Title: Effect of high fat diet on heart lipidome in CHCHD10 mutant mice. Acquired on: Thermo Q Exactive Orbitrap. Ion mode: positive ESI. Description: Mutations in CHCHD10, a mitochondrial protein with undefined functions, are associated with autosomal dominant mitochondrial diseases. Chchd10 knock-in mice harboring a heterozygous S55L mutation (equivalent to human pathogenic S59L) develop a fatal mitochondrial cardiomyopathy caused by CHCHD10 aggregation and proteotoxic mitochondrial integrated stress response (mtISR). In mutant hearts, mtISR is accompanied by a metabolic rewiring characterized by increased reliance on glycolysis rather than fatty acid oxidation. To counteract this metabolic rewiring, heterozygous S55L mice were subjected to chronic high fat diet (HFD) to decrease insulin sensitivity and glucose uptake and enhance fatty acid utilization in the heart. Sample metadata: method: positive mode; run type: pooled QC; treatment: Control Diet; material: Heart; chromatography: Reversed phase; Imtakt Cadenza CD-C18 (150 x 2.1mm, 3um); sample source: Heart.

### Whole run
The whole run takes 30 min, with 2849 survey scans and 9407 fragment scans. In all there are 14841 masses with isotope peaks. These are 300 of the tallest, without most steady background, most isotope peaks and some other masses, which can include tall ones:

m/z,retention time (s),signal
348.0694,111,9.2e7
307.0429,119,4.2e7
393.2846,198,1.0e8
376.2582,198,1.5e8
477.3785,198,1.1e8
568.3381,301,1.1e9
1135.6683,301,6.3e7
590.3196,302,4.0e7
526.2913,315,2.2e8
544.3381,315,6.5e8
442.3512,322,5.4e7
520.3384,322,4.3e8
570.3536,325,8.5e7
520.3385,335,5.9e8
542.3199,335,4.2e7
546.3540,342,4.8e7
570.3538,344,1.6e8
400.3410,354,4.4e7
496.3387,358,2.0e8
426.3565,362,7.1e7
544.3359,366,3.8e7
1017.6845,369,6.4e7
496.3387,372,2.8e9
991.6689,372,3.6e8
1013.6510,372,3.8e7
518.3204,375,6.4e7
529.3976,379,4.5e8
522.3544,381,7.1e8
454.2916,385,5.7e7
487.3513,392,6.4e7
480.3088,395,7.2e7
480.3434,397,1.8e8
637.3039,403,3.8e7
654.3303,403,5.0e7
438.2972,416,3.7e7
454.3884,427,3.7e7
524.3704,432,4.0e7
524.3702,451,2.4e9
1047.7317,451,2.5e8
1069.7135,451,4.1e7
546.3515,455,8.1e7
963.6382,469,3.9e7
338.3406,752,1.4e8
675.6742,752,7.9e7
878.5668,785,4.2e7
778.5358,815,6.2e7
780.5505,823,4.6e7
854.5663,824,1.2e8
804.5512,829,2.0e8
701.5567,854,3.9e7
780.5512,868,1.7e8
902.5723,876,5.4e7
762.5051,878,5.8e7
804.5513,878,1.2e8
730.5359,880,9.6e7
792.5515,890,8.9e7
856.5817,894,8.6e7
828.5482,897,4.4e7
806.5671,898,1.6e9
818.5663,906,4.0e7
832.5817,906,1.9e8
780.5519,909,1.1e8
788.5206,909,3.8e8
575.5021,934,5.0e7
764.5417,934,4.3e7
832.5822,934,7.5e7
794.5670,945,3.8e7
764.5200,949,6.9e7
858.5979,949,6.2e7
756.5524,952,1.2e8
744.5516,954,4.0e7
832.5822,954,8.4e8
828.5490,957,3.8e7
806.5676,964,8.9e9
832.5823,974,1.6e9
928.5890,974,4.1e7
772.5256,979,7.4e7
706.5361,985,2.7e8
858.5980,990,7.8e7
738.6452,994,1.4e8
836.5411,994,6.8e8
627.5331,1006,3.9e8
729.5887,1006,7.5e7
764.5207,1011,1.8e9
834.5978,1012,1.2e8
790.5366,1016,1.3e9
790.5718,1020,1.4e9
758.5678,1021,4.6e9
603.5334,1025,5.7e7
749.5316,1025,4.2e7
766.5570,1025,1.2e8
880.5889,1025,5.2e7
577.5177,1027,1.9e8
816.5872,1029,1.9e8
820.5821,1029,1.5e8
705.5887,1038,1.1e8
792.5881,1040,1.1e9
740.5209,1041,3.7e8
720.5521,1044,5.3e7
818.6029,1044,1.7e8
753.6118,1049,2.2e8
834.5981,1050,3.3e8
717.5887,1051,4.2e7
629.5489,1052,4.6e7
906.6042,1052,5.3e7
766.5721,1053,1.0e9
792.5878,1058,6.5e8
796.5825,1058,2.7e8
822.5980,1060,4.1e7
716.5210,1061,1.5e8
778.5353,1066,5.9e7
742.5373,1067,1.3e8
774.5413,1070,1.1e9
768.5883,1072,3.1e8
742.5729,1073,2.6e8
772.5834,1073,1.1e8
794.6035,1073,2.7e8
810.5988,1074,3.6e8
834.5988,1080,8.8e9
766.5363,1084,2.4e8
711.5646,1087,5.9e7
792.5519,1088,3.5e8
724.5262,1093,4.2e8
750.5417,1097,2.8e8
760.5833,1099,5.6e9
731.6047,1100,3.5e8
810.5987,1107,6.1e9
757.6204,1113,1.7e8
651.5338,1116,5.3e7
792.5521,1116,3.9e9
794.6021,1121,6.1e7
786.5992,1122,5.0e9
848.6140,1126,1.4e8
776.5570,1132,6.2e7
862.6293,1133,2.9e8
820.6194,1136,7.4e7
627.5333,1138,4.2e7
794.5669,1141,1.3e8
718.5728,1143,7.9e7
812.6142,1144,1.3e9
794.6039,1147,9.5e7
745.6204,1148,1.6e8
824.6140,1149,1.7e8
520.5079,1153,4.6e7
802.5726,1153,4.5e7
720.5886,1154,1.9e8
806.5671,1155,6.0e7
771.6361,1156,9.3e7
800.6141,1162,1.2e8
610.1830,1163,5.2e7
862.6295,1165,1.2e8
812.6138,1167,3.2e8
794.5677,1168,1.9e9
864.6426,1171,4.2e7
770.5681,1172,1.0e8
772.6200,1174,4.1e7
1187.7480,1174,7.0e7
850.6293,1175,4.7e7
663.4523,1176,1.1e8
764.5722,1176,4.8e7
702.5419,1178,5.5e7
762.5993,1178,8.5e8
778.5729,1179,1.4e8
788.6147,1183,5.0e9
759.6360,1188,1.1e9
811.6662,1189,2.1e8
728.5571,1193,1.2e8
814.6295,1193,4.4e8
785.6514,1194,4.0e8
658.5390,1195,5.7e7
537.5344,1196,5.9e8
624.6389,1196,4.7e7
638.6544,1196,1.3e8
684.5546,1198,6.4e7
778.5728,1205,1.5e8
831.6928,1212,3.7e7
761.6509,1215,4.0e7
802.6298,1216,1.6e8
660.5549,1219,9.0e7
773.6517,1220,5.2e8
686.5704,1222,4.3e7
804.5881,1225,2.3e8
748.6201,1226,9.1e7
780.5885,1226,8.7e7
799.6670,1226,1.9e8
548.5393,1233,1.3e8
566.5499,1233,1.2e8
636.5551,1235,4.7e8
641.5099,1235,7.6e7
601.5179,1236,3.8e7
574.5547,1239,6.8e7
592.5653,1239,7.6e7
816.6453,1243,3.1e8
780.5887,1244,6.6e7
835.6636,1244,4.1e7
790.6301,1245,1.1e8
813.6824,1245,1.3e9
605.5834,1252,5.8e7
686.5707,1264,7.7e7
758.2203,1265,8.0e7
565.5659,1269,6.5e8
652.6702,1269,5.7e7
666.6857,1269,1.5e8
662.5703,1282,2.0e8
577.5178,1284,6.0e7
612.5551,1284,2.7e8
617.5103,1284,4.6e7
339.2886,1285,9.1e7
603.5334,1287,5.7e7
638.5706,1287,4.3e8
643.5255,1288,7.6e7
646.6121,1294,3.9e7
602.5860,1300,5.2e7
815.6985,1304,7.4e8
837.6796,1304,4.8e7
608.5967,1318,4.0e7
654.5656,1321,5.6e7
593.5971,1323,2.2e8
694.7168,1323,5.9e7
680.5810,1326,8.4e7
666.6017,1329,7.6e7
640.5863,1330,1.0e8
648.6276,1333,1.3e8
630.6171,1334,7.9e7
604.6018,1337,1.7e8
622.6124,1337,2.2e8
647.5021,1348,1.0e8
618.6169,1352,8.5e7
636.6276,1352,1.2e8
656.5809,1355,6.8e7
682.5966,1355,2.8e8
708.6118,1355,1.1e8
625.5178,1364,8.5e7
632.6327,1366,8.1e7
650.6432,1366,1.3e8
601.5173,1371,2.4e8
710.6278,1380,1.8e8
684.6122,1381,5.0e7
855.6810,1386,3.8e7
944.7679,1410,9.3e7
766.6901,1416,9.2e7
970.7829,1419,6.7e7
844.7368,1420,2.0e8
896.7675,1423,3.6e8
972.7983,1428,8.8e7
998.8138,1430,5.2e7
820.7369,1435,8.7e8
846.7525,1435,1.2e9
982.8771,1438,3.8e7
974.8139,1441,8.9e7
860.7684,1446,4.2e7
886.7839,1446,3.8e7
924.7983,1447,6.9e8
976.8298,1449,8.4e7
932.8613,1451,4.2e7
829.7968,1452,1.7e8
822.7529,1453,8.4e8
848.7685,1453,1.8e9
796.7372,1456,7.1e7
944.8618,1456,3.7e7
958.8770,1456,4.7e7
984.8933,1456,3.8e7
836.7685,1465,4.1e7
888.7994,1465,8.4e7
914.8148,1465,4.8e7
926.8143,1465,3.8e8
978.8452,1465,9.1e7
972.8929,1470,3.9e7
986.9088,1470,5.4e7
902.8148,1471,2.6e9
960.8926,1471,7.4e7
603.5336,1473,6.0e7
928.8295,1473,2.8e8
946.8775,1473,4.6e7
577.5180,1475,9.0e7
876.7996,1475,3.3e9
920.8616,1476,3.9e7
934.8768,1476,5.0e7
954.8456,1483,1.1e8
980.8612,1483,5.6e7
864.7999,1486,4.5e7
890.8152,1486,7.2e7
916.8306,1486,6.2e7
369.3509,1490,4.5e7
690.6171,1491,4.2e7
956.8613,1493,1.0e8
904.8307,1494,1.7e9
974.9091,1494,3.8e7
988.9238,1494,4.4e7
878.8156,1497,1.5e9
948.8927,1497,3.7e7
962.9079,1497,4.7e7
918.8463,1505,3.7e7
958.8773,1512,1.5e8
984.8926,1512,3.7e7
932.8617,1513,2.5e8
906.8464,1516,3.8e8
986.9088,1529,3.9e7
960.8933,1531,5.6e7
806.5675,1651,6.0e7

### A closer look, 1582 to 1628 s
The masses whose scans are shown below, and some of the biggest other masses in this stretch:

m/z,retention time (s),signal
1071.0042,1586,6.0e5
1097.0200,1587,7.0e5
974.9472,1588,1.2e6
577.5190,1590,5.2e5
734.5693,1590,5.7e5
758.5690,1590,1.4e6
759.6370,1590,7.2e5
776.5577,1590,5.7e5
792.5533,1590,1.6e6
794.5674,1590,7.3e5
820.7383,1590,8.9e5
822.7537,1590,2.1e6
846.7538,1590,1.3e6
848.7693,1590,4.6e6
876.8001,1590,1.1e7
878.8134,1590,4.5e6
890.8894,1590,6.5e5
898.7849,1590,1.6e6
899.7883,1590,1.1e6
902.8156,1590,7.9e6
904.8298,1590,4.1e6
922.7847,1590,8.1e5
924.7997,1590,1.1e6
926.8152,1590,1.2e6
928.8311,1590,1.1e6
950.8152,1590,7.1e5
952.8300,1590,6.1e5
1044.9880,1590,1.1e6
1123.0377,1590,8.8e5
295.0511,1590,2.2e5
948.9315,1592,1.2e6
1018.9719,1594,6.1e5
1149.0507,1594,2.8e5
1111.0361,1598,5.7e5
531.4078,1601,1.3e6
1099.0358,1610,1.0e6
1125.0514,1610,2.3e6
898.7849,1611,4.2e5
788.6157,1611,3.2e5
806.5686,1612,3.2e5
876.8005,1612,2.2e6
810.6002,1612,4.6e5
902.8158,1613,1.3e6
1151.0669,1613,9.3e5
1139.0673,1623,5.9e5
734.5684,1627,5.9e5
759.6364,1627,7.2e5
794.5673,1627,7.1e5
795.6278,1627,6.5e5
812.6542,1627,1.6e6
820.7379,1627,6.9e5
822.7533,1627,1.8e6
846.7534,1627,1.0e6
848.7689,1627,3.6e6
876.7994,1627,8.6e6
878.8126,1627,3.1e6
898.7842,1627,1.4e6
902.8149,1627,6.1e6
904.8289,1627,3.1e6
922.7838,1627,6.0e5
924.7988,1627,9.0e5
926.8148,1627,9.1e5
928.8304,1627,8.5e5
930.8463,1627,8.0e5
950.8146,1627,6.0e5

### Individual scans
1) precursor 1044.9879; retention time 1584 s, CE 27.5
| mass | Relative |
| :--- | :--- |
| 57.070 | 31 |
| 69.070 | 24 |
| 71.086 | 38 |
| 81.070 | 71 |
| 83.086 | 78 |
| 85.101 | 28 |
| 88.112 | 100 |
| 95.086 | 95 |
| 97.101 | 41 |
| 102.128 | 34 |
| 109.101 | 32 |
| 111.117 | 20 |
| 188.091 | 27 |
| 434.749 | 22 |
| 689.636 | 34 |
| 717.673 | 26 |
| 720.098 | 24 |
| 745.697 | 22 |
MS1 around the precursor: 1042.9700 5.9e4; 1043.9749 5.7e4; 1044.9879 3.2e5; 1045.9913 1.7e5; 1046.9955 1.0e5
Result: Ion formula probably C67H130NO6+. Estimated probability 0.88.
Assigned peaks: 57.070: C4H9+ | 69.070: C5H9+ | 71.086: C5H11+ | 81.070: C6H9+ | 83.086: C6H11+ | 85.101: C6H13+ | 95.086: C7H11+ | 97.101: C7H13+ | 109.101: C8H13+ | 111.117: C8H15+ | 188.091: C8H14NO4+ | 717.673: C47H89O4+

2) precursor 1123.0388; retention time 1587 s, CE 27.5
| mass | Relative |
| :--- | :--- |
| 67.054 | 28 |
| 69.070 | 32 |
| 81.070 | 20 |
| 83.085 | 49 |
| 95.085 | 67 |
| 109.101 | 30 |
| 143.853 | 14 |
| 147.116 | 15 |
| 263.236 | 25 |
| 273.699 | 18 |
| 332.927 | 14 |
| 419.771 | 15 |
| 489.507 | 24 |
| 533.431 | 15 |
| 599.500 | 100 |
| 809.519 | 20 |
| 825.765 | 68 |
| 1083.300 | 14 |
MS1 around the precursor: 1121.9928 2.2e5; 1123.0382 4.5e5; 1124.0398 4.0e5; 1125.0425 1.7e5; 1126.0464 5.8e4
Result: Low-mass fragments fit 147.116 C11H15+, 109.101 C8H13+, 95.085 C7H11+, 83.085 C6H11+, 81.070 C6H9+, 69.070 C5H9+, 67.054 C5H7+.

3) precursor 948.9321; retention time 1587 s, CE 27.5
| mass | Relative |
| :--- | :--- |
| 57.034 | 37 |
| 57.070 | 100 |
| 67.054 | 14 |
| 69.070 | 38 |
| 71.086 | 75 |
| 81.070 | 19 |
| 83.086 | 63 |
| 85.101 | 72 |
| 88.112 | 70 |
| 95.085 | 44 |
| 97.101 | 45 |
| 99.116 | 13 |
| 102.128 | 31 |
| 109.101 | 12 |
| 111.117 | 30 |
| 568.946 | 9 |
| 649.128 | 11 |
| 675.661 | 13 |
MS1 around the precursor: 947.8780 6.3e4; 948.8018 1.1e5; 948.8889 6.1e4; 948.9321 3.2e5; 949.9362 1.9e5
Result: Low-mass fragments fit 111.117 C8H15+, 109.101 C8H13+, 102.128 C6H16N+, 99.116 C7H15+, 97.101 C7H13+, 95.085 C7H11+, 88.112 C5H14N+, 85.101 C6H13+, 83.086 C6H11+, 81.070 C6H9+, 71.086 C5H11+, 69.070 C5H9+, 67.054 C5H7+, 57.070 C4H9+, 57.034 C3H5O+.

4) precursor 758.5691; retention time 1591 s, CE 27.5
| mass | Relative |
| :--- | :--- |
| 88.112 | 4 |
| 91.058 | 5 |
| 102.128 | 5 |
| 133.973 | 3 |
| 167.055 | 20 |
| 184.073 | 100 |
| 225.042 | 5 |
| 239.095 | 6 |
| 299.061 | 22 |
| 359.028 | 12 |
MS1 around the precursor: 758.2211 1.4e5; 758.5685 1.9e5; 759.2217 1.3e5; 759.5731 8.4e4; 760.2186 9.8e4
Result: C42H81NO8P+; most likely C42H80NO8P as [M+H]+. No structure assigned. Estimated probability 0.87. Likely class: Glycerophospholipids. The spectrum may be mixed.
Assigned peaks: 102.128: C6H16N+

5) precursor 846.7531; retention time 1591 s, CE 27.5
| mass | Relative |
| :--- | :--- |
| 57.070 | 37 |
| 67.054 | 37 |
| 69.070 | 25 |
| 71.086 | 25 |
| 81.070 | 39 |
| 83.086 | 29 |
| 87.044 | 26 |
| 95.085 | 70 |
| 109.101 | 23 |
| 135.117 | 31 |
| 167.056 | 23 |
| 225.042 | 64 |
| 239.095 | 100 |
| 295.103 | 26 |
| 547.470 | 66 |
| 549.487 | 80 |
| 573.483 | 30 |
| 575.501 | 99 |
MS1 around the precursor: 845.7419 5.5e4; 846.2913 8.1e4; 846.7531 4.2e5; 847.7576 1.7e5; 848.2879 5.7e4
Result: Composition C53H100NO6+; not identified further. Estimated probability 0.98. Likely class: Glycerolipids.
Assigned peaks: 57.070: C4H9+ | 67.054: C5H7+ | 69.070: C5H9+ | 71.086: C5H11+ | 81.070: C6H9+ | 83.086: C6H11+ | 87.044: C4H7O2+ | 95.085: C7H11+ | 109.101: C8H13+ | 135.117: C10H15+ | 167.056: C5H11O6+ | 547.470: C35H63O4+ | 549.487: C35H65O4+ | 575.501: C37H67O4+

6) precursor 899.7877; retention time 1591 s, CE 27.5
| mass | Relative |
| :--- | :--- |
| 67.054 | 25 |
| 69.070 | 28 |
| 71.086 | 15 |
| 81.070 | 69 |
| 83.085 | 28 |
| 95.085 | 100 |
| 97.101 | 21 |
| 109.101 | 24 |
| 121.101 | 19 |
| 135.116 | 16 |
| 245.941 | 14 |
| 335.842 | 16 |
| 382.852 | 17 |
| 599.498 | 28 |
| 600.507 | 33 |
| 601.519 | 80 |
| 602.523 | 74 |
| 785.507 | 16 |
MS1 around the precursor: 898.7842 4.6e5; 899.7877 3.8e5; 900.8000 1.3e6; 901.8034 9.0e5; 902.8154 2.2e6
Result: Ion formula probably C57H104NO6+.

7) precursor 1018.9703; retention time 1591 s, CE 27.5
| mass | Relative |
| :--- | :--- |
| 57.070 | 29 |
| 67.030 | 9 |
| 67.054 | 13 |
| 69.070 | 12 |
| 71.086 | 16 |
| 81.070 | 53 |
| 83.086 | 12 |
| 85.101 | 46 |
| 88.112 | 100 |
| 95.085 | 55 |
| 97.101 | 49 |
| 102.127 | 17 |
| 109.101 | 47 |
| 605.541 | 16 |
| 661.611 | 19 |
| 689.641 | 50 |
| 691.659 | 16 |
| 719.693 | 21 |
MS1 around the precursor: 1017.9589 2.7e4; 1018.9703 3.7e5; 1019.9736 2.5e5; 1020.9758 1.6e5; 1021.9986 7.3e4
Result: Ion formula probably C65H128NO6+. This scan alone may not settle the call. Estimated probability 0.73.
Assigned peaks: 57.070: C4H9+ | 67.054: C5H7+ | 69.070: C5H9+ | 71.086: C5H11+ | 81.070: C6H9+ | 83.086: C6H11+ | 85.101: C6H13+ | 95.085: C7H11+ | 97.101: C7H13+ | 109.101: C8H13+ | 661.611: C43H81O4+ | 689.641: C45H85O4+ | 691.659: C45H87O4+ | 719.693: C47H91O4+

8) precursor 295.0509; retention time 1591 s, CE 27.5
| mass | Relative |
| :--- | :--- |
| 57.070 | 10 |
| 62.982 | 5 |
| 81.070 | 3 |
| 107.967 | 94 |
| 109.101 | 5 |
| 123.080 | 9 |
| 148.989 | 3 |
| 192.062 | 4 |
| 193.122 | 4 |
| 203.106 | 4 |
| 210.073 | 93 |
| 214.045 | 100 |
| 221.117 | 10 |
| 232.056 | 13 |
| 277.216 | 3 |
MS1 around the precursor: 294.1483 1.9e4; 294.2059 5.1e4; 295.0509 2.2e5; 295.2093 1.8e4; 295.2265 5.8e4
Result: Low-mass fragments fit 57.070 C4H9+.

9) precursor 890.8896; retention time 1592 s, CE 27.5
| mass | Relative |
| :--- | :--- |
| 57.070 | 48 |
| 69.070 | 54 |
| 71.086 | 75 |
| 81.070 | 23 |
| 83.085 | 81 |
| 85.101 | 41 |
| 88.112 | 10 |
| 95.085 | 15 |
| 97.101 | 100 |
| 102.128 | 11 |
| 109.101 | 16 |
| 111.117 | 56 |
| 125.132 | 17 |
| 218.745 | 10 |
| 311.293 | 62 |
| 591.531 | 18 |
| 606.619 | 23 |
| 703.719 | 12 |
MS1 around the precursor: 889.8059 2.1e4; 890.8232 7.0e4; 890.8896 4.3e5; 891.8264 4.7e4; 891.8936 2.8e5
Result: Low-mass fragments fit 125.132 C9H17+, 111.117 C8H15+, 109.101 C8H13+, 102.128 C6H16N+, 97.101 C7H13+, 95.085 C7H11+, 88.112 C5H14N+, 85.101 C6H13+, 83.085 C6H11+, 81.070 C6H9+, 71.086 C5H11+, 69.070 C5H9+, 57.070 C4H9+.

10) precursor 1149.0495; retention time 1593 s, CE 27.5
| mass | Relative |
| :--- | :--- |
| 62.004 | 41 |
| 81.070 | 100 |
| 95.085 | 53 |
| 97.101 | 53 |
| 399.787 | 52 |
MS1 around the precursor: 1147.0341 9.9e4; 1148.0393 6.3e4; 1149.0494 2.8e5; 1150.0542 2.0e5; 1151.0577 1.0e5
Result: C75H138NO6+; most likely C75H134O6 as [M+NH4]+. No structure assigned. Estimated probability 0.81. Likely class: Glycerolipids.
Assigned peaks: 81.070: C6H9+ | 95.085: C7H11+ | 97.101: C7H13+

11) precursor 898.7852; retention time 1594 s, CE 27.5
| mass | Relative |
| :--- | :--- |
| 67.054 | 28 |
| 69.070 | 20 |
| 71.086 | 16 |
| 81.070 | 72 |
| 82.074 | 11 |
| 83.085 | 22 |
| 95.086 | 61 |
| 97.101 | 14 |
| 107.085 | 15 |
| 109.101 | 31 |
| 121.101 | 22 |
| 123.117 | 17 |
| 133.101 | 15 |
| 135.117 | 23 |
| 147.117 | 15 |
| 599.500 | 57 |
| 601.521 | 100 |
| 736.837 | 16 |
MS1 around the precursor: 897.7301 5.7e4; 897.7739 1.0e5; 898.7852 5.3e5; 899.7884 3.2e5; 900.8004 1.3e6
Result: Composition C57H104NO6+; not identified further. Estimated probability 1.00. Likely class: Glycerolipids.
Assigned peaks: 67.054: C5H7+ | 69.070: C5H9+ | 71.086: C5H11+ | 81.070: C6H9+ | 83.085: C6H11+ | 95.086: C7H11+ | 97.101: C7H13+ | 107.085: C8H11+ | 109.101: C8H13+ | 121.101: C9H13+ | 123.117: C9H15+ | 133.101: C10H13+ | 135.117: C10H15+ | 147.117: C11H15+

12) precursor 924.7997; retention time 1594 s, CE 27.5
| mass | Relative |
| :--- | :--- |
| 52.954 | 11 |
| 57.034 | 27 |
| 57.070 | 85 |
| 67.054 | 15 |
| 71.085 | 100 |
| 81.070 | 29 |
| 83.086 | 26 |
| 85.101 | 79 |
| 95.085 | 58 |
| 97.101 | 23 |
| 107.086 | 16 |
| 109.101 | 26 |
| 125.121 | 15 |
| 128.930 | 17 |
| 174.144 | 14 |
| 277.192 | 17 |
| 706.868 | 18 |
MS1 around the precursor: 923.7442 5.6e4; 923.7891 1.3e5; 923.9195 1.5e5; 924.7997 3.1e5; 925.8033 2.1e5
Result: Ion formula probably C59H106NO6+.
Assigned peaks: 57.034: C3H5O+ | 57.070: C4H9+ | 67.054: C5H7+ | 71.085: C5H11+ | 81.070: C6H9+ | 83.086: C6H11+ | 85.101: C6H13+ | 95.085: C7H11+ | 97.101: C7H13+ | 107.086: C8H11+ | 109.101: C8H13+

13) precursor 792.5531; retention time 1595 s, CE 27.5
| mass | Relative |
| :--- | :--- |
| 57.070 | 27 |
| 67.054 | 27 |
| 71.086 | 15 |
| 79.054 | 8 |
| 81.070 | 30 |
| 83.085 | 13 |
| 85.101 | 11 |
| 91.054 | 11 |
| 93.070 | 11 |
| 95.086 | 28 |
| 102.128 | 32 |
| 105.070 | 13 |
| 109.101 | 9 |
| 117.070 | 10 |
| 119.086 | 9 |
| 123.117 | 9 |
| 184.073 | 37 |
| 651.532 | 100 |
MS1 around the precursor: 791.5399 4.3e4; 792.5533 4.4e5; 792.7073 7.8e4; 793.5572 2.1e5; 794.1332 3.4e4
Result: Composition C45H79NO8P+; not identified further. Estimated probability 0.97. Likely class: Glycerophospholipids.
Assigned peaks: 57.070: C4H9+ | 67.054: C5H7+ | 71.086: C5H11+ | 79.054: C6H7+ | 81.070: C6H9+ | 83.085: C6H11+ | 85.101: C6H13+ | 91.054: C7H7+ | 93.070: C7H9+ | 95.086: C7H11+ | 102.128: C6H16N+ | 105.070: C8H9+ | 109.101: C8H13+ | 117.070: C9H9+ | 119.086: C9H11+ | 123.117: C9H15+

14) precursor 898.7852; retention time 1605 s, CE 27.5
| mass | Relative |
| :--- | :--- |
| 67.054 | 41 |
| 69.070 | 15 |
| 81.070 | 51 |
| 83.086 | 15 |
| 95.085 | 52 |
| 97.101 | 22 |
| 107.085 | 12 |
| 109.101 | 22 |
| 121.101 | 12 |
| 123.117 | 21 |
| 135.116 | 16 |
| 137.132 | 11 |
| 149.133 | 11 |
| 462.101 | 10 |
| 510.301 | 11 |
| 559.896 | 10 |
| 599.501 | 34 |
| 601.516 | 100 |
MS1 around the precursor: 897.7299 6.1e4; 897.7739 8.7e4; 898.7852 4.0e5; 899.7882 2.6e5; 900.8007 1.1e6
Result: [M+NH4]+ of TG 54:5, C57H100O6 (rule-based lipid annotation).
Assigned peaks: 67.054: C5H7+ | 69.070: C5H9+ | 81.070: C6H9+ | 83.086: C6H11+ | 95.085: C7H11+ | 97.101: C7H13+ | 107.085: C8H11+ | 109.101: C8H13+ | 121.101: C9H13+ | 123.117: C9H15+ | 135.116: C10H15+ | 137.132: C10H17+ | 149.133: C11H17+ | 599.501: C39H67O4+ | 601.516: C39H69O4+

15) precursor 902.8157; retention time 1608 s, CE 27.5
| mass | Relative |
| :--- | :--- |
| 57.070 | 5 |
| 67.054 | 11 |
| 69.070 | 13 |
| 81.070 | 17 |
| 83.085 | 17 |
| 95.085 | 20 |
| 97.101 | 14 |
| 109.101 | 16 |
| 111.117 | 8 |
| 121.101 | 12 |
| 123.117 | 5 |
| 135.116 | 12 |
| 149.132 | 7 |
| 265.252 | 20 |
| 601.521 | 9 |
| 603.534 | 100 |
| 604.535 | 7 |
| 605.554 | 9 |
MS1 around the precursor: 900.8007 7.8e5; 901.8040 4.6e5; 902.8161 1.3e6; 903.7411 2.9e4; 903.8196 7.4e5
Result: triacylglycerol; TG 54:3; C57H104O6; [M+NH4]+.
Assigned peaks: 57.070: C4H9+ | 67.054: C5H7+ | 69.070: C5H9+ | 81.070: C6H9+ | 83.085: C6H11+ | 95.085: C7H11+ | 97.101: C7H13+ | 109.101: C8H13+ | 111.117: C8H15+ | 121.101: C9H13+ | 123.117: C9H15+ | 135.116: C10H15+ | 149.132: C11H17+ | 265.252: C18H33O+ | 603.534: C39H71O4+

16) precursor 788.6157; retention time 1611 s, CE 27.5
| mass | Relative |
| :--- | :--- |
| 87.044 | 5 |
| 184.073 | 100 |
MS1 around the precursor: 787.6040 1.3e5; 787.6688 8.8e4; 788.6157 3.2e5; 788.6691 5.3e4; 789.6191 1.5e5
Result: [M+H]+ of PC 36:1, C44H86NO8P (rule-based lipid annotation).
Assigned peaks: 87.044: C4H7O2+

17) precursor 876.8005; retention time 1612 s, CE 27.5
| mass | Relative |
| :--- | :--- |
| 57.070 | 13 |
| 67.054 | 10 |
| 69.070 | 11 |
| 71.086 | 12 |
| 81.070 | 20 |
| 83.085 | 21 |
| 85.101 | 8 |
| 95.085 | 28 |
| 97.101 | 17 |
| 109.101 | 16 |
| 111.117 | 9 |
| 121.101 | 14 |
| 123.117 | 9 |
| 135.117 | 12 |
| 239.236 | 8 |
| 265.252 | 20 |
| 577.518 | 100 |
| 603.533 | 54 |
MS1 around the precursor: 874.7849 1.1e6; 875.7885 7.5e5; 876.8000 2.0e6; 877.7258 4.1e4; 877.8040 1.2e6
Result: Lipid: TG 52:2 (C55H102O6, [M+NH4]+).
Assigned peaks: 57.070: C4H9+ | 67.054: C5H7+ | 69.070: C5H9+ | 71.086: C5H11+ | 81.070: C6H9+ | 83.085: C6H11+ | 85.101: C6H13+ | 95.085: C7H11+ | 97.101: C7H13+ | 109.101: C8H13+ | 111.117: C8H15+ | 121.101: C9H13+ | 123.117: C9H15+ | 135.117: C10H15+ | 239.236: C16H31O+ | 265.252: C18H33O+ | 577.518: C37H69O4+ | 603.533: C39H71O4+

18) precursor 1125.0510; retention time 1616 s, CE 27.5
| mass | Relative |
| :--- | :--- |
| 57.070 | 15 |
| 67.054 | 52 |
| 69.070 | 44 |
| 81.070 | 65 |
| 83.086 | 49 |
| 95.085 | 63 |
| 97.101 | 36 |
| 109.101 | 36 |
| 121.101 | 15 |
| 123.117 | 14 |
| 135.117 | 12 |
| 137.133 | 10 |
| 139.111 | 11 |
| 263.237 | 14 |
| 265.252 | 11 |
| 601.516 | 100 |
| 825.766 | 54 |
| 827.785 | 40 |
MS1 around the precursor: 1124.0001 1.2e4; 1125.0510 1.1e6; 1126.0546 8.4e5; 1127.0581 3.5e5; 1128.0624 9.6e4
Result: Ion formula probably C73H138NO6+. Estimated probability 0.80.
Assigned peaks: 57.070: C4H9+ | 67.054: C5H7+ | 69.070: C5H9+ | 81.070: C6H9+ | 83.086: C6H11+ | 95.085: C7H11+ | 97.101: C7H13+ | 109.101: C8H13+ | 121.101: C9H13+ | 123.117: C9H15+ | 135.117: C10H15+ | 137.133: C10H17+ | 139.111: C9H15O+ | 263.237: C18H31O+ | 265.252: C18H33O+ | 825.766: C55H101O4+ | 827.785: C55H103O4+

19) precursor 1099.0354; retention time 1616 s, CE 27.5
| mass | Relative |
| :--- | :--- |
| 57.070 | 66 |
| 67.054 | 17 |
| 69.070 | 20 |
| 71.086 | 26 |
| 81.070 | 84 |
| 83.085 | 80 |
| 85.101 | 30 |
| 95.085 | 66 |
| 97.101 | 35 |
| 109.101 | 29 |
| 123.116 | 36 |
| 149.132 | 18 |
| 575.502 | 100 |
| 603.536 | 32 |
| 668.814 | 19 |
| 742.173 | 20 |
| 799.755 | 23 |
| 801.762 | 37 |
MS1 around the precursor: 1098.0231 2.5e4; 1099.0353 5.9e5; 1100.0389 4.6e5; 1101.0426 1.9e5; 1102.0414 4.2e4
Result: Composition C71H136NO6+; not identified further. Estimated probability 0.96.
Assigned peaks: 57.070: C4H9+ | 67.054: C5H7+ | 69.070: C5H9+ | 71.086: C5H11+ | 81.070: C6H9+ | 83.085: C6H11+ | 85.101: C6H13+ | 95.085: C7H11+ | 97.101: C7H13+ | 109.101: C8H13+ | 123.116: C9H15+ | 149.132: C11H17+ | 799.755: C53H99O4+

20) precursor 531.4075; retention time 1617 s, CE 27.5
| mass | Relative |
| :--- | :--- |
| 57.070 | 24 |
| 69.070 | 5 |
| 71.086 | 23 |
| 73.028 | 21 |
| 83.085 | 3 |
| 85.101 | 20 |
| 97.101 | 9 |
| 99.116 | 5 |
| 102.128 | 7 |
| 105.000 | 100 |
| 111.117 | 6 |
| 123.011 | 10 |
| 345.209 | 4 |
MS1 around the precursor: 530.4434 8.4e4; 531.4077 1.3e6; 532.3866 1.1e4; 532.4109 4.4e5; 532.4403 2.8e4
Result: [M+H]+ of C30H58O5S; probably CCCCCCCCCCCCOC(=O)CCSCCC(=O)OCCCCCCC(O)CCCCC or a near isomer. Estimated probability 0.86. Likely class: Carboxylic acids and derivatives.
Assigned peaks: 57.070: C4H9+ | 69.070: C5H9+ | 71.086: C5H11+ | 73.028: C3H5O2+ | 85.101: C6H13+ | 97.101: C7H13+ | 99.116: C7H15+ | 105.000: C3H5O2S+ | 111.117: C8H15+ | 123.011: C3H7O3S+

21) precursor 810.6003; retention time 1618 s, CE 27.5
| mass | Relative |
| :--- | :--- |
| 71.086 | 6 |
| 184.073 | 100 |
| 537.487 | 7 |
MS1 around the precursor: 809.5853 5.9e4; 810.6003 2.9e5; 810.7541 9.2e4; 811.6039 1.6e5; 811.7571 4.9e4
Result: [M+H]+ of PC 38:4, C46H84NO8P (rule-based lipid annotation).
Assigned peaks: 71.086: C5H11+ | 537.487: C34H65O4+

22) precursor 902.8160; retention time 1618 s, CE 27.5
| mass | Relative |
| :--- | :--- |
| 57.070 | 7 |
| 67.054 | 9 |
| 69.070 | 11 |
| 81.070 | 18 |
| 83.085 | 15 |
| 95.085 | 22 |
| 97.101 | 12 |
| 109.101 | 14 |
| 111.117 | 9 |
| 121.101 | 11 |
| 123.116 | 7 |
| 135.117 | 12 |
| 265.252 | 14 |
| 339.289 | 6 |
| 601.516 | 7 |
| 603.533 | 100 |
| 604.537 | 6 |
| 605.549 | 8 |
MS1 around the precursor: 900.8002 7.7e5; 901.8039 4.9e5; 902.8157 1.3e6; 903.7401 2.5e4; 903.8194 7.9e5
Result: Level 3: TG 54:3 | C57H104O6 | [M+NH4]+.
Assigned peaks: 57.070: C4H9+ | 67.054: C5H7+ | 69.070: C5H9+ | 81.070: C6H9+ | 83.085: C6H11+ | 95.085: C7H11+ | 97.101: C7H13+ | 109.101: C8H13+ | 111.117: C8H15+ | 121.101: C9H13+ | 123.116: C9H15+ | 135.117: C10H15+ | 265.252: C18H33O+ | 339.289: C21H39O3+ | 601.516: C39H69O4+ | 603.533: C39H71O4+ | 605.549: C39H73O4+

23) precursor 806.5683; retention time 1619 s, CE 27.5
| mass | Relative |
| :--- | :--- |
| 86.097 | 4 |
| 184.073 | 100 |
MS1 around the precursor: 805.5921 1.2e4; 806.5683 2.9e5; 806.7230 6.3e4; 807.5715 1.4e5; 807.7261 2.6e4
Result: [M+H]+ of PC 38:6, C46H80NO8P (rule-based lipid annotation). Sum composition; the individual chains are not resolved.

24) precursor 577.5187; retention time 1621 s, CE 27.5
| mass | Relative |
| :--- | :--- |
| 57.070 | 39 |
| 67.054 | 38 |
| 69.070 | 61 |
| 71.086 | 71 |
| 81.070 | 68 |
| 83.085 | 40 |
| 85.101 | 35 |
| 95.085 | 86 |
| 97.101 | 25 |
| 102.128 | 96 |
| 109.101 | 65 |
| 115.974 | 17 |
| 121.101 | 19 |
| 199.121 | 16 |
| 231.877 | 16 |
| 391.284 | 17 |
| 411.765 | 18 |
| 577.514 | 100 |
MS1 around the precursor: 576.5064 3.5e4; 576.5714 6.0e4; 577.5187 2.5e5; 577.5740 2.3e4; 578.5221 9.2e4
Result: Low-mass fragments fit 121.101 C9H13+, 109.101 C8H13+, 102.128 C6H16N+, 97.101 C7H13+, 95.085 C7H11+, 85.101 C6H13+, 83.085 C6H11+, 81.070 C6H9+, 71.086 C5H11+, 69.070 C5H9+, 67.054 C5H7+, 57.070 C4H9+.

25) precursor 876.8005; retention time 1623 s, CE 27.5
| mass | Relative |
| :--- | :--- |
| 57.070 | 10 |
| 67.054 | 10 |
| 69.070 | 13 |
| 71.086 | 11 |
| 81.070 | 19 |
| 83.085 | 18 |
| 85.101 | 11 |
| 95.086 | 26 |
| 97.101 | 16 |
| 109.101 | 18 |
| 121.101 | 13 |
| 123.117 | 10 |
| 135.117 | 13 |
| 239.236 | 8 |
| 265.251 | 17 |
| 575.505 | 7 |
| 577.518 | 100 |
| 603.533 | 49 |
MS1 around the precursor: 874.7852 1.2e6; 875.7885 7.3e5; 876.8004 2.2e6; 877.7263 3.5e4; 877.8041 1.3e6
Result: Level 3: TG 52:2 | C55H102O6 | [M+NH4]+.
Assigned peaks: 57.070: C4H9+ | 67.054: C5H7+ | 69.070: C5H9+ | 71.086: C5H11+ | 81.070: C6H9+ | 83.085: C6H11+ | 85.101: C6H13+ | 95.086: C7H11+ | 97.101: C7H13+ | 109.101: C8H13+ | 121.101: C9H13+ | 123.117: C9H15+ | 135.117: C10H15+ | 239.236: C16H31O+ | 265.251: C18H33O+ | 577.518: C37H69O4+ | 603.533: C39H71O4+

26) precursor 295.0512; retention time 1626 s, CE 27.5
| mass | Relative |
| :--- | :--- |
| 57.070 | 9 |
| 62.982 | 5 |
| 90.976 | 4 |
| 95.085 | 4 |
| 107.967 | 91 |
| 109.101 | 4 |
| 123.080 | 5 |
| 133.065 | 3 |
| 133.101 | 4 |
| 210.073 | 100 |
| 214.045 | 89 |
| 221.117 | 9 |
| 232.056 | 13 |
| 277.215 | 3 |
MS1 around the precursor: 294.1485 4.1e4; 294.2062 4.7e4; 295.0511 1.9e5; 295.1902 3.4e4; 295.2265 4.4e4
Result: Low-mass fragments fit 57.070 C4H9+.

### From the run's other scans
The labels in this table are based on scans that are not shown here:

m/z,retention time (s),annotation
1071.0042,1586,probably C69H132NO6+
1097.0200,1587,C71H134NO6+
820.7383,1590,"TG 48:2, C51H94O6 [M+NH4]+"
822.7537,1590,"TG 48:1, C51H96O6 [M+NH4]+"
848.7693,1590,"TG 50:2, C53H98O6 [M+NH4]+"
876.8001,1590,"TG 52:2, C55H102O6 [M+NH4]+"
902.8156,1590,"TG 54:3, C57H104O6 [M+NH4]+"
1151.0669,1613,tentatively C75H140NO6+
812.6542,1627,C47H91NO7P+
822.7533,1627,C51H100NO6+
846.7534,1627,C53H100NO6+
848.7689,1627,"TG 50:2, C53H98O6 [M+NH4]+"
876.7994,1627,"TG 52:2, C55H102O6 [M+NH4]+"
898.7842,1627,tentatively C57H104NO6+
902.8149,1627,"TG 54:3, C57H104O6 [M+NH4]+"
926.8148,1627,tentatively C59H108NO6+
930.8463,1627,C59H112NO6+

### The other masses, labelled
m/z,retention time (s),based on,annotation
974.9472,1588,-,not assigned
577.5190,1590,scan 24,not assigned
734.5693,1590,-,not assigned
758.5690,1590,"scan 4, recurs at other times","probably C42H80NO8P [M+H]+ (the spectrum may be mixed) (perhaps background, or a peak's tail)"
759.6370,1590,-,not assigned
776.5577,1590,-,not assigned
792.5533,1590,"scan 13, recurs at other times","C45H79NO8P+ (perhaps background, or a peak's tail)"
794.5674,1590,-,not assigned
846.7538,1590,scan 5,C53H100NO6+
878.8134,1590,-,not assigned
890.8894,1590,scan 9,not assigned
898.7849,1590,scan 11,C57H104NO6+
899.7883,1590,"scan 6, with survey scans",probably an isotope peak of 898.7849
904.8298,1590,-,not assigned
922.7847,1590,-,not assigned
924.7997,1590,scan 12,tentatively C59H106NO6+
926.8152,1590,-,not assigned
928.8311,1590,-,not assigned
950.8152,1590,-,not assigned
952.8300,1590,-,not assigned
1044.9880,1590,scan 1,tentatively C67H130NO6+
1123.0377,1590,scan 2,not assigned
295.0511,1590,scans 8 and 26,not assigned
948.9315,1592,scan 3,not assigned
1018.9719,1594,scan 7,tentatively C65H128NO6+
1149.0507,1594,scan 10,probably C75H134O6 [M+NH4]+
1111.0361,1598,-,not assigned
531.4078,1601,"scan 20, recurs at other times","likely CCCCCCCCCCCCOC(=O)CCSCCC(=O)OCCCCCCC(O)CCCCC or an isomer, C30H58O5S [M+H]+, usually a lab contaminant (perhaps background, or a peak's tail)"
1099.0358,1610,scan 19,C71H136NO6+
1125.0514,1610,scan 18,tentatively C73H138NO6+
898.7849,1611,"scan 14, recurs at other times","TG 54:5, C57H100O6 [M+NH4]+ (perhaps background, or a peak's tail)"
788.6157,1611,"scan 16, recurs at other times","PC 36:1, C44H86NO8P [M+H]+ (perhaps background, or a peak's tail)"
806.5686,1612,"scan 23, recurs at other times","PC 38:6, C46H80NO8P [M+H]+ (perhaps background, or a peak's tail)"
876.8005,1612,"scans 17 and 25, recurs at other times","TG 52:2, C55H102O6 [M+NH4]+ (perhaps background, or a peak's tail)"
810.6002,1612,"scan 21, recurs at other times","PC 38:4, C46H84NO8P [M+H]+ (perhaps background, or a peak's tail)"
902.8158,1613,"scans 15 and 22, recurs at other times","TG 54:3, C57H104O6 [M+NH4]+ (perhaps background, or a peak's tail)"
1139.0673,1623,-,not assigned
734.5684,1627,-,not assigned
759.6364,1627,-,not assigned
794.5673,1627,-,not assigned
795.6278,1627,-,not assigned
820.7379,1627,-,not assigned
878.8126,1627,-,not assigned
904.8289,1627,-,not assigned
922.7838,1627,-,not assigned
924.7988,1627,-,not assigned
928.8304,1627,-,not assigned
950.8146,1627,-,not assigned